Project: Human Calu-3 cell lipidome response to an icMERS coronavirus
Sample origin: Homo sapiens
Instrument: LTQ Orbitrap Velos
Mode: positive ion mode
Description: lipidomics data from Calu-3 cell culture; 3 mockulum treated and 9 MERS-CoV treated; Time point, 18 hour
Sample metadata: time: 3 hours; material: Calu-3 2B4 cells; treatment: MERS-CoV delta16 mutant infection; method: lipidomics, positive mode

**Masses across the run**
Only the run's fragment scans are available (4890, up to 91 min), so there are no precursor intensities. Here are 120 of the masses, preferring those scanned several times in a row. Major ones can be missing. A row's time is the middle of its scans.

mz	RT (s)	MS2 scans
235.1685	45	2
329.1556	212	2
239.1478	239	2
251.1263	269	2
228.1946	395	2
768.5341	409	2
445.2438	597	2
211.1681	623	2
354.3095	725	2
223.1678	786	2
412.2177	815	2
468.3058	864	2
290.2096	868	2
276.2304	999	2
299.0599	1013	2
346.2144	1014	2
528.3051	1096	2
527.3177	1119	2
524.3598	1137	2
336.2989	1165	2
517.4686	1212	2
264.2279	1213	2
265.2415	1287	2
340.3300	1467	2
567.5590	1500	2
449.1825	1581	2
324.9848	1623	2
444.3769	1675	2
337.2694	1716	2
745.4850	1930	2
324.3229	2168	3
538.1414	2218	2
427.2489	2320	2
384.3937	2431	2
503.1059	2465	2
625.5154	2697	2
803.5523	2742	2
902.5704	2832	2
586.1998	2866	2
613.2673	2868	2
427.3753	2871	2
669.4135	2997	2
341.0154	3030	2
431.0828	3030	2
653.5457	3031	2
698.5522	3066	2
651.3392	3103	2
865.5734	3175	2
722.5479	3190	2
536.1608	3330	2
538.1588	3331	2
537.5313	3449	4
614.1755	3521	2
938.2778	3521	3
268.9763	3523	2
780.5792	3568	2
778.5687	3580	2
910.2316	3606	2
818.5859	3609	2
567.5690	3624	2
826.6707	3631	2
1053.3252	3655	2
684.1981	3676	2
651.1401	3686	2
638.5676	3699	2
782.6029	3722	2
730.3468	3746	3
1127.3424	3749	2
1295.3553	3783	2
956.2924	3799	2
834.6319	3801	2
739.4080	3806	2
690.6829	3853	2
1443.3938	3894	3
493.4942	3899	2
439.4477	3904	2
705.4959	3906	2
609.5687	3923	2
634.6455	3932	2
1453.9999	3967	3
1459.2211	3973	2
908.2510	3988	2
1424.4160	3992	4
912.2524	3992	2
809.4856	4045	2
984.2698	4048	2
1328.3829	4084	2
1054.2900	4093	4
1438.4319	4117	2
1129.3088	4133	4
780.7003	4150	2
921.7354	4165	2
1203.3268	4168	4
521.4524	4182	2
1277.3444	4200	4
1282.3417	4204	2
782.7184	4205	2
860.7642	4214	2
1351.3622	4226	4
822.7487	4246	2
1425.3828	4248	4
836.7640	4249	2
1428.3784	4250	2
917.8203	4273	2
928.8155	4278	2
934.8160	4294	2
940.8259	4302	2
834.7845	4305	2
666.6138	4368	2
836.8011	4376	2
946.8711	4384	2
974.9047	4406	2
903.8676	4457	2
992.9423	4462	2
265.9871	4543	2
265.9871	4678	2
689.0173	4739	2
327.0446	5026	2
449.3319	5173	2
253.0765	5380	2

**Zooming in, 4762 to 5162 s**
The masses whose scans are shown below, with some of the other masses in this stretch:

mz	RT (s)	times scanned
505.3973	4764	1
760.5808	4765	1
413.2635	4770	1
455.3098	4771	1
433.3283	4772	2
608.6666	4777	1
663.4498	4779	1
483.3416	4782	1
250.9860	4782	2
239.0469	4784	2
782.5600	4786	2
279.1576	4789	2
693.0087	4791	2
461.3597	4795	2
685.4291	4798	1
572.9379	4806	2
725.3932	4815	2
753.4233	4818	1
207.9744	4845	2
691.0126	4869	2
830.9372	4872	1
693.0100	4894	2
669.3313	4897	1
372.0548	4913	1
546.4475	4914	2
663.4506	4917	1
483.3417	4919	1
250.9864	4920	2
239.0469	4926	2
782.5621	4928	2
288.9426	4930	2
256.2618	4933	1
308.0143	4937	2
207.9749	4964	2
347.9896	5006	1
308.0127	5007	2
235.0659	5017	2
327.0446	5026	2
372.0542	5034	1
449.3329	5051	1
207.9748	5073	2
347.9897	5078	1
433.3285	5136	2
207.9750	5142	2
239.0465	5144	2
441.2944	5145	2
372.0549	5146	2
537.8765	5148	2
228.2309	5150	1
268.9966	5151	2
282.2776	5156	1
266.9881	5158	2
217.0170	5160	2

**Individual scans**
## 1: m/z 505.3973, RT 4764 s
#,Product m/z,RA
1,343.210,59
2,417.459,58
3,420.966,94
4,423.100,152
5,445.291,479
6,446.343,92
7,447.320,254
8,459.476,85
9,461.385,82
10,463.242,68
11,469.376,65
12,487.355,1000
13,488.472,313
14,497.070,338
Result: Tentative composition C30H53N2O4+. This scan alone may not settle the call.

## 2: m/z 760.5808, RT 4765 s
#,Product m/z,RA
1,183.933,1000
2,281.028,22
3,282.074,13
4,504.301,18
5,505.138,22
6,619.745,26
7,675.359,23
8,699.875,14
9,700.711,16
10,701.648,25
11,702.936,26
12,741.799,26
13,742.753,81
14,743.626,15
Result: Tentative composition C42H83NO8P+. Some main peaks are unassigned, so the spectrum may be mixed.

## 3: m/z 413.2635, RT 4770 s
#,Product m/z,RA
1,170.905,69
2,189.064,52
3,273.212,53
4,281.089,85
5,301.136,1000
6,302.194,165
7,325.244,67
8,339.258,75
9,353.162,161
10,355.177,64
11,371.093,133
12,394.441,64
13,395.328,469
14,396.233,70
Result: Tentative composition C24H38NaO4+. This scan alone may not settle the call.

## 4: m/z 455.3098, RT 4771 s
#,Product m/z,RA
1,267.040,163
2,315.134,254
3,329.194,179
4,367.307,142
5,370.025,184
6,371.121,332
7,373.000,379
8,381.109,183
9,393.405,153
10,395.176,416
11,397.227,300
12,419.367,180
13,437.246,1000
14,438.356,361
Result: Tentative composition C27H44NaO4+. This ion alone may not settle the call.

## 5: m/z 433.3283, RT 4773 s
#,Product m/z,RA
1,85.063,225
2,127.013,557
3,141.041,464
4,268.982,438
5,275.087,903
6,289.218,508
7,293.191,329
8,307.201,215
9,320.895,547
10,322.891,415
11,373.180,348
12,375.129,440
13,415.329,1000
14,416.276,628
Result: Tentative composition C27H45O4+. Some main peaks are unassigned, so the spectrum may be mixed.

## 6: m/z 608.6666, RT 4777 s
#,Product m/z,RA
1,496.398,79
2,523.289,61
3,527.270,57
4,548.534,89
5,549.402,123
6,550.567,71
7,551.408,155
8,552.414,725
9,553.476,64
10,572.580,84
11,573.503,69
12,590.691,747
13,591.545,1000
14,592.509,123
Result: Tentative composition C41H86NO+. This scan alone may not settle the call.

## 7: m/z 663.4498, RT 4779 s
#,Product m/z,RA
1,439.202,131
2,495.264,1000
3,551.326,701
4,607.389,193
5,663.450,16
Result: [M+H]+ of C42H63O4P; best candidate, uncertain: Tris(2,4-di-tert-butylphenyl)phosphate, CC(C)(C)c1ccc(OP(=O)(Oc2ccc(C(C)(C)C)cc2C(C)(C)C)Oc2ccc(C(C)(C)C)cc2C(C)(C)C)c(C(C)(C)C)c1. Class: Organic phosphoric acids and derivatives.
Ranked candidates for C42H63O4P [M+H]+:
54% Tris(2,4-di-tert-butylphenyl)phosphate, CC(C)(C)c1ccc(OP(=O)(Oc2ccc(C(C)(C)C)cc2C(C)(C)C)Oc2ccc(C(C)(C)C)cc2C(C)(C)C)c(C(C)(C)C)c1
4% tris(3,5-ditert-butylphenyl) phosphate, CC(C)(C)c1cc(OP(=O)(Oc2cc(C(C)(C)C)cc(C(C)(C)C)c2)Oc2cc(C(C)(C)C)cc(C(C)(C)C)c2)cc(C(C)(C)C)c1
42% not listed
Peaks:
m/z 663.450 precursor
m/z 607.389 C38H56O4P+
m/z 551.326 C34H48O4P+
m/z 495.264 C30H40O4P+
m/z 439.202 C26H32O4P+

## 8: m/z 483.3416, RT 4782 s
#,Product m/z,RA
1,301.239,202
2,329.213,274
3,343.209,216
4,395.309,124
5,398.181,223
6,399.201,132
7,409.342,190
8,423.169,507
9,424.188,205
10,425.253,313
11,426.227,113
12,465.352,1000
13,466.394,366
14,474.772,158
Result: The ion is C29H48NaO4+. This scan alone may not settle the call.

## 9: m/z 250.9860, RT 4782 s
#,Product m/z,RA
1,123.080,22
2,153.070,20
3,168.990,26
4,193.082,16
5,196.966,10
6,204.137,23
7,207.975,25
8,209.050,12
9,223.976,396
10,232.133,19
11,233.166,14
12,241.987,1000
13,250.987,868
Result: Likely inorganic or metal-containing ion.

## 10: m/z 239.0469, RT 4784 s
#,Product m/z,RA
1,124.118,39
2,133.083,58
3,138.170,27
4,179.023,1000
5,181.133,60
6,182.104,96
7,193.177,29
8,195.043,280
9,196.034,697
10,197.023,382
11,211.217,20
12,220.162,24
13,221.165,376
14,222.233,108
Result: Likely metal adduct ion.

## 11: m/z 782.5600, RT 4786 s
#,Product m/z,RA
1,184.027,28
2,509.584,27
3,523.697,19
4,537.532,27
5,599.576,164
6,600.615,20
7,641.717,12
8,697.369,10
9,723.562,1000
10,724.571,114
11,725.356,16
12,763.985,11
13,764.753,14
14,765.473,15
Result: Lipid PC 34:1 (C42H82NO8P, [M+Na]+); chains and positions are not fixed. This scan alone may not settle the call.
Peaks:
m/z 723.562 C41H81NaO6P+
m/z 599.576 C41H75O2+

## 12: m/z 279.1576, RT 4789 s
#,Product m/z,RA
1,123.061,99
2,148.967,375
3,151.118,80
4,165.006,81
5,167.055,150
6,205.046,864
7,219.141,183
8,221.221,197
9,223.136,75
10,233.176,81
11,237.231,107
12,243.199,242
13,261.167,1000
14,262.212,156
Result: The ion is C16H23O4+. This scan alone may not settle the call. Some main peaks are unassigned, so the spectrum may be mixed.

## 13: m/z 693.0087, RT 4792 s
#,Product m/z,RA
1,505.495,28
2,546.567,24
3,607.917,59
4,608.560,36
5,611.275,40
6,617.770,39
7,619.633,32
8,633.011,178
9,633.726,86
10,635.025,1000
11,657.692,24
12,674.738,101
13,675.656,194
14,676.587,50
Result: Likely inorganic or metal-containing ion. This scan alone may not settle the call.

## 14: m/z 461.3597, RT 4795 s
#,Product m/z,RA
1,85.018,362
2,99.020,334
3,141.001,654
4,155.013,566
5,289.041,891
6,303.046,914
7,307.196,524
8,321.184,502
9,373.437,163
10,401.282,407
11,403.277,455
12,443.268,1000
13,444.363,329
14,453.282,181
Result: Tentative composition C29H49O4+. This scan alone may not settle the call. Some main peaks are unassigned, so the spectrum may be mixed.

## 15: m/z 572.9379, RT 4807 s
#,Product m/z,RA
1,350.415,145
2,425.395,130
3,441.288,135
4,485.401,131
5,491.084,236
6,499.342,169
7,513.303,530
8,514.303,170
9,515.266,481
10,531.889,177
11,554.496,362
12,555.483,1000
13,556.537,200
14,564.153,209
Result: Likely inorganic or metal-containing ion. This scan alone may not settle the call.

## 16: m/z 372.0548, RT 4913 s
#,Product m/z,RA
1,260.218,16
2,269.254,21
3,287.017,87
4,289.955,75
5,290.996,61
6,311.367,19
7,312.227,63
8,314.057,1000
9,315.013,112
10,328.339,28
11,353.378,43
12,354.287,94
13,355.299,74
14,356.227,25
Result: Likely inorganic or metal-containing ion. This scan alone may not settle the call.

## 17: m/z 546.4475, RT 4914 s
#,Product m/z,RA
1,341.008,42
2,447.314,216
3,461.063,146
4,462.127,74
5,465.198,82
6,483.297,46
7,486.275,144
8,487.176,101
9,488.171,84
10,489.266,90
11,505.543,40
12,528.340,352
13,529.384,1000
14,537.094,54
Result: Tentative composition C34H60NO4+. This scan alone may not settle the call. Some main peaks are unassigned, so the spectrum may be mixed.

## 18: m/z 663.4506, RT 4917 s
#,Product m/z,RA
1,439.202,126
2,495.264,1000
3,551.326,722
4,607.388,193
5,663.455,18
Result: [M+H]+ of C42H63O4P; best candidate, uncertain: Tris(2,4-di-tert-butylphenyl)phosphate, CC(C)(C)c1ccc(OP(=O)(Oc2ccc(C(C)(C)C)cc2C(C)(C)C)Oc2ccc(C(C)(C)C)cc2C(C)(C)C)c(C(C)(C)C)c1. Class: Organic phosphoric acids and derivatives.
Ranked candidates for C42H63O4P [M+H]+:
54% Tris(2,4-di-tert-butylphenyl)phosphate, CC(C)(C)c1ccc(OP(=O)(Oc2ccc(C(C)(C)C)cc2C(C)(C)C)Oc2ccc(C(C)(C)C)cc2C(C)(C)C)c(C(C)(C)C)c1
4% tris(3,5-ditert-butylphenyl) phosphate, CC(C)(C)c1cc(OP(=O)(Oc2cc(C(C)(C)C)cc(C(C)(C)C)c2)Oc2cc(C(C)(C)C)cc(C(C)(C)C)c2)cc(C(C)(C)C)c1
42% not listed
Peaks:
m/z 663.455 precursor
m/z 607.388 C38H56O4P+
m/z 551.326 C34H48O4P+
m/z 495.264 C30H40O4P+
m/z 439.202 C26H32O4P+

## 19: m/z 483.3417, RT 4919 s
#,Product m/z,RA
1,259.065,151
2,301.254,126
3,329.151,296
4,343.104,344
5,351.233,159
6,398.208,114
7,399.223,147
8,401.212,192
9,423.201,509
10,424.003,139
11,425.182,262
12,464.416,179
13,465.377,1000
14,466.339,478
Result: Tentative composition C29H48NaO4+. This ion alone may not settle the call.

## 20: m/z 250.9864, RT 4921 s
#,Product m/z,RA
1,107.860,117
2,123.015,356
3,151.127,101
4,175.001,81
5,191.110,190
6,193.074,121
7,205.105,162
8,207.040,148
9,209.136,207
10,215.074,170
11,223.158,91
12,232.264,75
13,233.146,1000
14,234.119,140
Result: Likely inorganic or metal-containing ion. This scan alone may not settle the call.

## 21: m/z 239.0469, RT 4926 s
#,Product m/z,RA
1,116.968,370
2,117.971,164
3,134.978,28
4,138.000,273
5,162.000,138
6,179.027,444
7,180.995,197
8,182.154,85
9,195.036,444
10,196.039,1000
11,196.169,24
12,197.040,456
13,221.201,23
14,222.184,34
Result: Likely inorganic or metal-containing ion. This scan alone may not settle the call.

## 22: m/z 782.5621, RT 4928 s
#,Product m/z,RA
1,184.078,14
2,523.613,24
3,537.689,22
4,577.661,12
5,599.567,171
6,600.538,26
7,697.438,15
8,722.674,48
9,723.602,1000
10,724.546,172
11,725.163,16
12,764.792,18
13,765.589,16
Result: The ion is C42H82NNaO8P+. This scan alone may not settle the call.

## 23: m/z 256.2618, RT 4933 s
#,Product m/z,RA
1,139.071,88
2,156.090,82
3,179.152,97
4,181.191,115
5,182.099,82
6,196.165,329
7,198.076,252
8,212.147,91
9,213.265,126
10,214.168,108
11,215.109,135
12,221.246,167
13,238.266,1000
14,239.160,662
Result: Tentative composition C16H34NO+. Some main peaks are unassigned, so the spectrum may be mixed.

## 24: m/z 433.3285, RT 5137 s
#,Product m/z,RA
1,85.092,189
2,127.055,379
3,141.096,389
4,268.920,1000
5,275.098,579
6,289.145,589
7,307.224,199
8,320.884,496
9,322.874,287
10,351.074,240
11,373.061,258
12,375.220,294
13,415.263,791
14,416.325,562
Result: Tentative composition C27H45O4+. This scan alone may not settle the call. Some main peaks are unassigned, so the spectrum may be mixed.

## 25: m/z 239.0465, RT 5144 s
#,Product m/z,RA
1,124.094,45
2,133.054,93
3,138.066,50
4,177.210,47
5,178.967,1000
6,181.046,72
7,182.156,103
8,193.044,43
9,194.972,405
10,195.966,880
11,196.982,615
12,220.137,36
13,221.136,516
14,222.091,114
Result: Likely inorganic or metal-containing ion. This scan alone may not settle the call.

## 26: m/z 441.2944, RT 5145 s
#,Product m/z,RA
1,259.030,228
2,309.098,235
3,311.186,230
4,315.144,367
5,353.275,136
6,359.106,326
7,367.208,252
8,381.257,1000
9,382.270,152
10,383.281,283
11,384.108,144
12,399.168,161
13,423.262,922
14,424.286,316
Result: Tentative composition C26H42NaO4+. This scan alone may not settle the call.

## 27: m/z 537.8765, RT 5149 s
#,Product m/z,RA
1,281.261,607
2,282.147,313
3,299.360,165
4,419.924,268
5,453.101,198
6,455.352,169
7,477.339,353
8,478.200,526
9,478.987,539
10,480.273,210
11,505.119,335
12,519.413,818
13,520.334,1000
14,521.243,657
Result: Likely inorganic or metal-containing ion. This scan alone may not settle the call.

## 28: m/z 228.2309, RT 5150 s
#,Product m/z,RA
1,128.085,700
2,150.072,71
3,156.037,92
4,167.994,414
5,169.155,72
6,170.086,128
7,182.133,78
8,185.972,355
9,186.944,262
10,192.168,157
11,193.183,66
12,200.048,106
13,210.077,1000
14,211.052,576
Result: Tentative composition C14H30NO+. Some main peaks are unassigned, so the spectrum may be mixed.

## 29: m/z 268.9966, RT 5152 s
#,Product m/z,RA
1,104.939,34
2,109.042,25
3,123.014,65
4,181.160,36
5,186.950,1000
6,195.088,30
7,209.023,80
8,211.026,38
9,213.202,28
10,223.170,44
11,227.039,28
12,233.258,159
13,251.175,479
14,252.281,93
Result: Reads as salt cluster ion (C6H9O6Na4+). This scan alone may not settle the call.

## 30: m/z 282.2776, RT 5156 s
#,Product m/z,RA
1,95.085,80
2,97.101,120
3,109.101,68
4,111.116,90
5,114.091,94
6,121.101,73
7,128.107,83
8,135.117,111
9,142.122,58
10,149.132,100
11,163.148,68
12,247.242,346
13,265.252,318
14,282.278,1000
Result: A weak lead: FA 18:1 amide, C18H35NO, [M+H]+.
Peaks:
m/z 282.278 precursor
m/z 265.252 C18H33O+
m/z 247.242 C18H31+
m/z 149.132 C11H17+
m/z 142.122 C8H16NO+
m/z 135.117 C10H15+
m/z 128.107 C7H14NO+
m/z 121.101 C9H13+
m/z 114.091 C6H12NO+
m/z 111.116 C8H15+
m/z 109.101 C8H13+
m/z 97.101 C7H13+
m/z 95.085 C7H11+

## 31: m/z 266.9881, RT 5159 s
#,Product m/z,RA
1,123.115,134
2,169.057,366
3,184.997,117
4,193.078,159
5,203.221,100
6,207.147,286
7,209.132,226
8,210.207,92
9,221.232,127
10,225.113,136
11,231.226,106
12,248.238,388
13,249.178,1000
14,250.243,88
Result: Likely inorganic or metal-containing ion. This scan alone may not settle the call.

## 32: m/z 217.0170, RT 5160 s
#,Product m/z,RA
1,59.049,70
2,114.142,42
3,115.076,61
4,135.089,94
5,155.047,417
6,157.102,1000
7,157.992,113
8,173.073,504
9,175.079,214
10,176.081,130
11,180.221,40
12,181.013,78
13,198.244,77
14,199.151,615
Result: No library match. No formula scored well. By mass alone: 59.049 C3H7O+.

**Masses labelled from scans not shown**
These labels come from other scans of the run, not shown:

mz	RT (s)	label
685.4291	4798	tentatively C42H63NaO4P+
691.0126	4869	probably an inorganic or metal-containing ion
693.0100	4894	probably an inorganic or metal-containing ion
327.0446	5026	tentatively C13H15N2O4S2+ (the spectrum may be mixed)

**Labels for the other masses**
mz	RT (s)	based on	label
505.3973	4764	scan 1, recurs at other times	tentatively C30H53N2O4+ (perhaps background, or a peak's tail)
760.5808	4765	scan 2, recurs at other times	tentatively C42H83NO8P+ (the spectrum may be mixed) (perhaps background, or a peak's tail)
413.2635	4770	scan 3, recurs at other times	tentatively C24H38NaO4+ (perhaps background, or a peak's tail)
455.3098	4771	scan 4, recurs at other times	tentatively C27H44NaO4+ (perhaps background, or a peak's tail)
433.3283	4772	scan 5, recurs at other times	tentatively C27H45O4+ (the spectrum may be mixed) (perhaps background, or a peak's tail)
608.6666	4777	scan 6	tentatively C41H86NO+
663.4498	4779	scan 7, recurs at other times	tentatively Tris(2,4-di-tert-butylphenyl)phosphate, C42H63O4P [M+H]+, usually a lab contaminant (perhaps background, or a peak's tail)
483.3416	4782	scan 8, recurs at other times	probably C29H48NaO4+ (perhaps background, or a peak's tail)
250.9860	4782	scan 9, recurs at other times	probably an inorganic or metal-containing ion (perhaps background, or a peak's tail)
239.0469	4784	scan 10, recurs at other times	probably a metal adduct ion (perhaps background, or a peak's tail)
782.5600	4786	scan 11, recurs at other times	likely PC 34:1, C42H82NO8P [M+Na]+ (perhaps background, or a peak's tail)
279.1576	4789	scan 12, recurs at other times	probably C16H23O4+ (the spectrum may be mixed) (perhaps background, or a peak's tail)
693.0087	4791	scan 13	probably an inorganic or metal-containing ion
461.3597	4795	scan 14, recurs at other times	tentatively C29H49O4+ (the spectrum may be mixed) (perhaps background, or a peak's tail)
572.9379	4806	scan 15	probably an inorganic or metal-containing ion
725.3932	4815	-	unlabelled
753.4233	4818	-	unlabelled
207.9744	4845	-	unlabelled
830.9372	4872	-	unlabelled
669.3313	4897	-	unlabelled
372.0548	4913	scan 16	probably an inorganic or metal-containing ion
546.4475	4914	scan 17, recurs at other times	tentatively C34H60NO4+ (the spectrum may be mixed) (perhaps background, or a peak's tail)
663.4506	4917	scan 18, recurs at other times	tentatively Tris(2,4-di-tert-butylphenyl)phosphate, C42H63O4P [M+H]+, usually a lab contaminant (perhaps background, or a peak's tail)
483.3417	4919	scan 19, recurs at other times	tentatively C29H48NaO4+ (perhaps background, or a peak's tail)
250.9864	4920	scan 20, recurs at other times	probably an inorganic or metal-containing ion (perhaps background, or a peak's tail)
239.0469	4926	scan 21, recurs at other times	probably an inorganic or metal-containing ion (perhaps background, or a peak's tail)
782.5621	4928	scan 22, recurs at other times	probably C42H82NNaO8P+ (perhaps background, or a peak's tail)
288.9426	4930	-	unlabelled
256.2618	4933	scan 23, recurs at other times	tentatively C16H34NO+ (the spectrum may be mixed) (perhaps background, or a peak's tail)
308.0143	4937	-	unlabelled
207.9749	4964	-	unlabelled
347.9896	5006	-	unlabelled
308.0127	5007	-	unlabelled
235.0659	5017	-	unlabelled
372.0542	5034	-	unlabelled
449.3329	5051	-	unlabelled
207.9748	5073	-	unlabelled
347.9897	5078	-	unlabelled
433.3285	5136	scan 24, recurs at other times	tentatively C27H45O4+ (the spectrum may be mixed) (perhaps background, or a peak's tail)
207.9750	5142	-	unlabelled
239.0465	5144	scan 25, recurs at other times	probably an inorganic or metal-containing ion (perhaps background, or a peak's tail)
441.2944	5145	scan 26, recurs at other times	tentatively C26H42NaO4+ (perhaps background, or a peak's tail)
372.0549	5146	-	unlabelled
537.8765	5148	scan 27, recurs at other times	probably an inorganic or metal-containing ion (perhaps background, or a peak's tail)
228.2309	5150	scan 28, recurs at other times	tentatively C14H30NO+ (the spectrum may be mixed) (perhaps background, or a peak's tail)
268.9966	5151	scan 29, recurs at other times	probably a salt cluster ion (perhaps background, or a peak's tail)
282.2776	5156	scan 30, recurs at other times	tentatively FA 18:1 amide, C18H35NO [M+H]+, usually a lab contaminant (perhaps background, or a peak's tail)
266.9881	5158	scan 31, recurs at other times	probably an inorganic or metal-containing ion (perhaps background, or a peak's tail)
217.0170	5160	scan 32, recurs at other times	unlabelled (perhaps background, or a peak's tail)